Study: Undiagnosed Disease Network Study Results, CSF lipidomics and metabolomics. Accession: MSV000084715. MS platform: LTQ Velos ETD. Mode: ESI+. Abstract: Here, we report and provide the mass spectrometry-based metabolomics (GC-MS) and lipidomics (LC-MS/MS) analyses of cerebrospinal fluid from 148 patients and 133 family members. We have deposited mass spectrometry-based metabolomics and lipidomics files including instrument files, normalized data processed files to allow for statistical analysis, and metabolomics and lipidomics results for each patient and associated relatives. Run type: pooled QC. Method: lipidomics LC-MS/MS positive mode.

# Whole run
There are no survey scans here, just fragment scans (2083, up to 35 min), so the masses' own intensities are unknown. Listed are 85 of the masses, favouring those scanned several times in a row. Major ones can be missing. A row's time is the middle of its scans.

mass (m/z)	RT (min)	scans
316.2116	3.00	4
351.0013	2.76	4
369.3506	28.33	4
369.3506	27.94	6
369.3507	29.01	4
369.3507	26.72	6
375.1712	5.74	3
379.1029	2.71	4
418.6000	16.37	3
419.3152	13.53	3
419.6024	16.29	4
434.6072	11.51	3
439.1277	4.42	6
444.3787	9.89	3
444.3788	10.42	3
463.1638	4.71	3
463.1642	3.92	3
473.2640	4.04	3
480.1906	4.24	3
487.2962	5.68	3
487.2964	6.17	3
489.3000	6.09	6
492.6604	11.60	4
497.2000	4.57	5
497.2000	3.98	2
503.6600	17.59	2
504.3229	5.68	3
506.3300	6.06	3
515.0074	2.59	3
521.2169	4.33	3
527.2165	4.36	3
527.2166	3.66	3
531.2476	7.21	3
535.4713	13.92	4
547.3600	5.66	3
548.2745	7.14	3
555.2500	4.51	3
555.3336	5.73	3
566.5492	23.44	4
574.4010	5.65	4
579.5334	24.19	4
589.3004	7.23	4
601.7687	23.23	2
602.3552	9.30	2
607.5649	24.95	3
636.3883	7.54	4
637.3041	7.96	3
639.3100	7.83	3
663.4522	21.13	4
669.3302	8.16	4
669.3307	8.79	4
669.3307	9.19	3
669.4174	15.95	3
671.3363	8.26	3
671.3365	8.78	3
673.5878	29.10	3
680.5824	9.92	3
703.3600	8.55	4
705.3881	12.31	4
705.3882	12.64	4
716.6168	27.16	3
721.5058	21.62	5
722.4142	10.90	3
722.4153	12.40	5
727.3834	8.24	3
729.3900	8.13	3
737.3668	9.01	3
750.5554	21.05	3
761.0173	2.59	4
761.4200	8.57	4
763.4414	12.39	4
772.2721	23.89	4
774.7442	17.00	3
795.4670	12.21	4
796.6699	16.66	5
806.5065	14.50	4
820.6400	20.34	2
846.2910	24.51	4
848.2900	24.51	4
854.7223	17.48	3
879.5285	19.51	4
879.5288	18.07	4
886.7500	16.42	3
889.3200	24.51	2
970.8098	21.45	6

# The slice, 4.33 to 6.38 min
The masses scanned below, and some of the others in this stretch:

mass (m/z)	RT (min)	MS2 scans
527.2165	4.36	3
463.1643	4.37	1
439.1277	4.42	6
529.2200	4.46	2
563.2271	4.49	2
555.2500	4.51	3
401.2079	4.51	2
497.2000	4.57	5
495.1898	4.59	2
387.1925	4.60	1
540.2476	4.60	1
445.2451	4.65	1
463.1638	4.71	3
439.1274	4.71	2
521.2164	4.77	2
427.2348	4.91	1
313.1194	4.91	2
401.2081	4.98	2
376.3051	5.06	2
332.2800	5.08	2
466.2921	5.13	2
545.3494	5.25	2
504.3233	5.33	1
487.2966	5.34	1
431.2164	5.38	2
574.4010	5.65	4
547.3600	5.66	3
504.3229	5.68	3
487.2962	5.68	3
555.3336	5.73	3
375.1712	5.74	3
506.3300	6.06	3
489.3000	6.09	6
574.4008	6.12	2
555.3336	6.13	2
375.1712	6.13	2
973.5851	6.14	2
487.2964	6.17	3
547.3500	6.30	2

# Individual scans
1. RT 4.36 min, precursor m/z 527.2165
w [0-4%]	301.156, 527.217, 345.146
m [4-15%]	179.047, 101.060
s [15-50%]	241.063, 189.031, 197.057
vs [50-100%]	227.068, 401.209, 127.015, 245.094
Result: Likely formula C22H40O10P2 ([M+H]+, ion C22H41O10P2+).
Peak assignments:
  527.217: C22H41O10P2+ (precursor)
  401.209: C20H34O6P+
  245.094: C11H18O4P+
  241.063: C11H14O4P+
  227.068: C7H16O6P+
  197.057: C6H14O5P+
  189.031: C7H10O4P+
  179.047: C6H12O4P+
  127.015: C2H8O4P+
  101.060: C5H9O2+
Candidates for C22H40O10P2 [M+H]+, with the chance of each:
  COP(=O)(OC)OCC(CO)(CO)COP(=O)(OC)Oc1ccc(C(C)(C)C)cc1C(C)(C)C (in silico) 14%
  not listed 86%

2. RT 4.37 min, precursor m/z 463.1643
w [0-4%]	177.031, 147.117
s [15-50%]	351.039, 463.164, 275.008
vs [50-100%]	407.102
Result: Mass differences fit C4H8 to 407.102. Tentative formulas, best first: C21H27N4O6S+, score 0.15. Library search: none.

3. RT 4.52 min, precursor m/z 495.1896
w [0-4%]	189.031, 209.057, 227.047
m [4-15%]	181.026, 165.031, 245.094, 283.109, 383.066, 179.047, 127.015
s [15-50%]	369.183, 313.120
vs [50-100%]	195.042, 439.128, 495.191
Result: Mass differences fit C4H8 to 439.128. Tentative formulas, best first: C21H37O9P2+, score 0.13. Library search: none.

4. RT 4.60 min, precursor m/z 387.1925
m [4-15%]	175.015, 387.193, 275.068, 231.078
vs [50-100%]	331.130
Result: Tentative composition C21H27N2O5+. This ion alone may not settle the call.
Peak assignments:
  387.193: C21H27N2O5+ (precursor)
  331.130: C17H19N2O5+ (loss of C4H8)
  275.068: C13H11N2O5+
  231.078: C12H11N2O3+

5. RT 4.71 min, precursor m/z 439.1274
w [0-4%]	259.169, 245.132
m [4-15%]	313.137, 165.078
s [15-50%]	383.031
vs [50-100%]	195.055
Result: Tentative formulas, best first: C21H24N2NaO5S+, score 0.10. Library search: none.

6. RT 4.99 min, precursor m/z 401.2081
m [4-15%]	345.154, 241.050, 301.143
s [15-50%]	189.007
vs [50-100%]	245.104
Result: Tentative formulas, best first: C22H29N2O5+, score 0.42. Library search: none.

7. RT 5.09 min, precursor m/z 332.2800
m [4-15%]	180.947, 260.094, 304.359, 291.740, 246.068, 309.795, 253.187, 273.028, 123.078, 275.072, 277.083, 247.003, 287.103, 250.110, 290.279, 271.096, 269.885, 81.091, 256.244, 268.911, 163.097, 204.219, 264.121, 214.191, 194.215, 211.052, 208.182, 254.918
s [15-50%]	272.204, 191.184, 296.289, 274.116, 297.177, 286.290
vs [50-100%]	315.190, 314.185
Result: Tentative composition C18H38NO4+. This scan alone may not settle the call. Much of the strong signal is not assigned to this ion.

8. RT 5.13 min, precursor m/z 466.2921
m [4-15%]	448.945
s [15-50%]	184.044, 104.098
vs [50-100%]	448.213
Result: The ion is C22H45NO7P+. This scan alone may not settle the call. Much of the strong signal is not assigned to this ion.

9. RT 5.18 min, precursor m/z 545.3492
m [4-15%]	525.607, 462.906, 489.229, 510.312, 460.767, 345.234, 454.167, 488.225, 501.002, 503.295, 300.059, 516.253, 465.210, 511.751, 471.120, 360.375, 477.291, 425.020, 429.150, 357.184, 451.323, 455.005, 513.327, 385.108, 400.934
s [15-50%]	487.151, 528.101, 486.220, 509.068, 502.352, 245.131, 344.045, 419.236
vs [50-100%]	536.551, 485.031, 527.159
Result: Tentative composition C31H50N2O4P+. This ion alone may not settle the call. Much of the strong signal is not assigned to this ion.

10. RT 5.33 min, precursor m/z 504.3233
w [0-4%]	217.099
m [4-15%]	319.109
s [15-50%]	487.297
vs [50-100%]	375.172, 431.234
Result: Tentative composition C29H47NO4P+.
Peak assignments:
  487.297: C29H44O4P+ (loss of NH3)
  431.234: C25H36O4P+ (loss of C4H11N)
  375.172: C21H28O4P+
  319.109: C17H20O4P+
Candidates for C29H43O4P [M+NH4]+, with the chance of each:
  CC(C)(C)c1cc2c(c(C(C)(C)C)c1)OP(=O)(O)Oc1c(cc(C(C)(C)C)cc1C(C)(C)C)C2 47%
  not listed 53%

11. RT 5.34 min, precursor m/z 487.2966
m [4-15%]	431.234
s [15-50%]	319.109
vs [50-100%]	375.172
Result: Tentatively CC(C)(C)c1cc2c(c(C(C)(C)C)c1)OP(=O)(O)Oc1c(cc(C(C)(C)C)cc1C(C)(C)C)C2 (C29H43O4P, [M+H]+).
Peak assignments:
  431.234: C25H36O4P+ (loss of C4H8)
  375.172: C21H28O4P+
  319.109: C17H20O4P+
Candidates for C29H43O4P [M+H]+, with the chance of each:
  CC(C)(C)c1cc2c(c(C(C)(C)C)c1)OP(=O)(O)Oc1c(cc(C(C)(C)C)cc1C(C)(C)C)C2 54%
  CC(C)(C)c1ccc2c(C(C)(C)C)c1Cc1c(C(C)(C)C)ccc(c1C(C)(C)C)OP(=O)(O)O2 4%
  COP1(=O)Oc2c(cc(C(C)(C)C)cc2C(C)(C)C)-c2cc(C(C)(C)C)cc(C(C)(C)C)c2O1 4%
  CC(C)(C)c1cc2c(c(C(C)(C)C)c1)Cc1c(cc(C(C)(C)C)cc1C(C)(C)C)OP(=O)(O)O2 4%
  not listed 34%

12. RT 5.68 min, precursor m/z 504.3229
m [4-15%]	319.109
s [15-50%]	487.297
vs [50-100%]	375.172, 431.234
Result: Tentatively CC(C)(C)c1cc2c(c(C(C)(C)C)c1)OP(=O)(O)Oc1c(cc(C(C)(C)C)cc1C(C)(C)C)C2 (C29H43O4P, [M+NH4]+).
Peak assignments:
  487.297: C29H44O4P+ (loss of NH3)
  431.234: C25H36O4P+ (loss of C4H11N)
  375.172: C21H28O4P+
  319.109: C17H20O4P+
Candidates for C29H43O4P [M+NH4]+, with the chance of each:
  CC(C)(C)c1cc2c(c(C(C)(C)C)c1)OP(=O)(O)Oc1c(cc(C(C)(C)C)cc1C(C)(C)C)C2 62%
  not listed 38%

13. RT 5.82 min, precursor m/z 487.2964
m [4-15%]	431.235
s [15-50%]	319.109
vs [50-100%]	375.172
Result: Appears at about the same time as scan 12, and the two masses fit one molecule, C29H43O4P, as [M+NH4]+ there and [M+H]+ here. Tentatively CC(C)(C)c1cc2c(c(C(C)(C)C)c1)OP(=O)(O)Oc1c(cc(C(C)(C)C)cc1C(C)(C)C)C2 (C29H43O4P, [M+H]+).
Peak assignments:
  431.235: C25H36O4P+ (loss of C4H8)
  375.172: C21H28O4P+
  319.109: C17H20O4P+
Candidates for C29H43O4P [M+H]+, with the chance of each:
  CC(C)(C)c1cc2c(c(C(C)(C)C)c1)OP(=O)(O)Oc1c(cc(C(C)(C)C)cc1C(C)(C)C)C2 54%
  CC(C)(C)c1ccc2c(C(C)(C)C)c1Cc1c(C(C)(C)C)ccc(c1C(C)(C)C)OP(=O)(O)O2 4%
  COP1(=O)Oc2c(cc(C(C)(C)C)cc2C(C)(C)C)-c2cc(C(C)(C)C)cc(C(C)(C)C)c2O1 4%
  CC(C)(C)c1cc2c(c(C(C)(C)C)c1)Cc1c(cc(C(C)(C)C)cc1C(C)(C)C)OP(=O)(O)O2 4%
  not listed 34%

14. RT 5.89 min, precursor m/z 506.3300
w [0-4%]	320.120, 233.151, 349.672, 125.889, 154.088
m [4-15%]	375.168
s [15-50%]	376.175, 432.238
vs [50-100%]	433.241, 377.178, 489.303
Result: Tentative composition C29H47NO4P+. What was isolated is the M+2 isotope of that ion.

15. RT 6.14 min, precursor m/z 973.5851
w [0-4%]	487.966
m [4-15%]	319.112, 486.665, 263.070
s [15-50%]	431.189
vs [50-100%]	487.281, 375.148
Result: Tentative composition C58H87O8P2+. This scan alone may not settle the call.

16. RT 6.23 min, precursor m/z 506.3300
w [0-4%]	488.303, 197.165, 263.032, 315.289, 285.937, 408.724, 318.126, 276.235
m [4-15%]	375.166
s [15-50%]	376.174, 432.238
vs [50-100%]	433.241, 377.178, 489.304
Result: Tentative composition C29H47NO4P+. What was isolated is the M+2 isotope of that ion.

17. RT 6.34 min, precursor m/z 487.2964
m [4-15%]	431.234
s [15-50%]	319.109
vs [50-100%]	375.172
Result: Tentatively CC(C)(C)c1cc2c(c(C(C)(C)C)c1)OP(=O)(O)Oc1c(cc(C(C)(C)C)cc1C(C)(C)C)C2 (C29H43O4P, [M+H]+). Class: Organic phosphoric acids and derivatives.
Peak assignments:
  431.234: C25H36O4P+ (loss of C4H8)
  375.172: C21H28O4P+
  319.109: C17H20O4P+
Candidates for C29H43O4P [M+H]+, with the chance of each:
  CC(C)(C)c1cc2c(c(C(C)(C)C)c1)OP(=O)(O)Oc1c(cc(C(C)(C)C)cc1C(C)(C)C)C2 54%
  CC(C)(C)c1ccc2c(C(C)(C)C)c1Cc1c(C(C)(C)C)ccc(c1C(C)(C)C)OP(=O)(O)O2 4%
  COP1(=O)Oc2c(cc(C(C)(C)C)cc2C(C)(C)C)-c2cc(C(C)(C)C)cc(C(C)(C)C)c2O1 4%
  CC(C)(C)c1cc2c(c(C(C)(C)C)c1)Cc1c(cc(C(C)(C)C)cc1C(C)(C)C)OP(=O)(O)O2 4%
  not listed 34%

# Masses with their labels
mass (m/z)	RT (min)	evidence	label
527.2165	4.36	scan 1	probably C22H40O10P2 [M+H]+
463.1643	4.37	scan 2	not assigned
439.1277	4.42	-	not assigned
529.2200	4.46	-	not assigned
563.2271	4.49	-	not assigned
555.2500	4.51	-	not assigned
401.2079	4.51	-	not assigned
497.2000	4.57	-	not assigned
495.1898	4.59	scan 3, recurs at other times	not assigned (perhaps background, or a peak's tail)
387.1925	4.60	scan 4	tentatively C21H27N2O5+
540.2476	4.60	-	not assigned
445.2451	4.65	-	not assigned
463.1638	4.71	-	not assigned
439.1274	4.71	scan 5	not assigned
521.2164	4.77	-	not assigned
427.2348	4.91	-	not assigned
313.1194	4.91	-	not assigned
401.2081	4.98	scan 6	not assigned
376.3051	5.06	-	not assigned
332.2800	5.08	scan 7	tentatively C18H38NO4+ (the spectrum may be mixed)
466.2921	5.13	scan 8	probably C22H45NO7P+ (the spectrum may be mixed)
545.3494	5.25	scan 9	tentatively C31H50N2O4P+ (the spectrum may be mixed)
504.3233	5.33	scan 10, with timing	probably [M+NH4]+ of the molecule that gives 487.2966 (C29H43O4P), usually a lab contaminant
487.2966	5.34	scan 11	tentatively CC(C)(C)c1cc2c(c(C(C)(C)C)c1)OP(=O)(O)Oc1c(cc(C(C)(C)C)cc1C(C)(C)C)C2, C29H43O4P [M+H]+, usually a lab contaminant
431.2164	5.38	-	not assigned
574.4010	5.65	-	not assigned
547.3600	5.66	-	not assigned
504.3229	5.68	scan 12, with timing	probably [M+NH4]+ of the molecule that gives 487.2962 (C29H43O4P), usually a lab contaminant
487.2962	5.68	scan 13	tentatively CC(C)(C)c1cc2c(c(C(C)(C)C)c1)OP(=O)(O)Oc1c(cc(C(C)(C)C)cc1C(C)(C)C)C2, C29H43O4P [M+H]+, usually a lab contaminant
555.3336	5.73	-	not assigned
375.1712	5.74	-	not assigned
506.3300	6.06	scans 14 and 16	perhaps an isotope peak of C29H47NO4P+
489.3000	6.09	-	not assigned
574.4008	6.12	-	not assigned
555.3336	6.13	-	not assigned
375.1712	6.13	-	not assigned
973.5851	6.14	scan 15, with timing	probably [2M+H]+ of the molecule that gives 487.2964 (C29H43O4P), usually a lab contaminant
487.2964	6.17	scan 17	tentatively CC(C)(C)c1cc2c(c(C(C)(C)C)c1)OP(=O)(O)Oc1c(cc(C(C)(C)C)cc1C(C)(C)C)C2, C29H43O4P [M+H]+, usually a lab contaminant
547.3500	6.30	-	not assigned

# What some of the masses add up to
- At 5.34 min, 2 masses probably come from one molecule, tentatively CC(C)(C)c1cc2c(c(C(C)(C)C)c1)OP(=O)(O)Oc1c(cc(C(C)(C)C)cc1C(C)(C)C)C2 (C29H43O4P), usually a lab contaminant: 487.2966 [M+H]+ and 504.3233 [M+NH4]+.
- At 5.68 min, 2 masses probably come from one molecule, tentatively CC(C)(C)c1cc2c(c(C(C)(C)C)c1)OP(=O)(O)Oc1c(cc(C(C)(C)C)cc1C(C)(C)C)C2 (C29H43O4P), usually a lab contaminant: 487.2962 [M+H]+ and 504.3229 [M+NH4]+.
- At 6.17 min, 2 masses probably come from one molecule, tentatively CC(C)(C)c1cc2c(c(C(C)(C)C)c1)OP(=O)(O)Oc1c(cc(C(C)(C)C)cc1C(C)(C)C)C2 (C29H43O4P), usually a lab contaminant: 487.2964 [M+H]+ and 973.5851 [2M+H]+.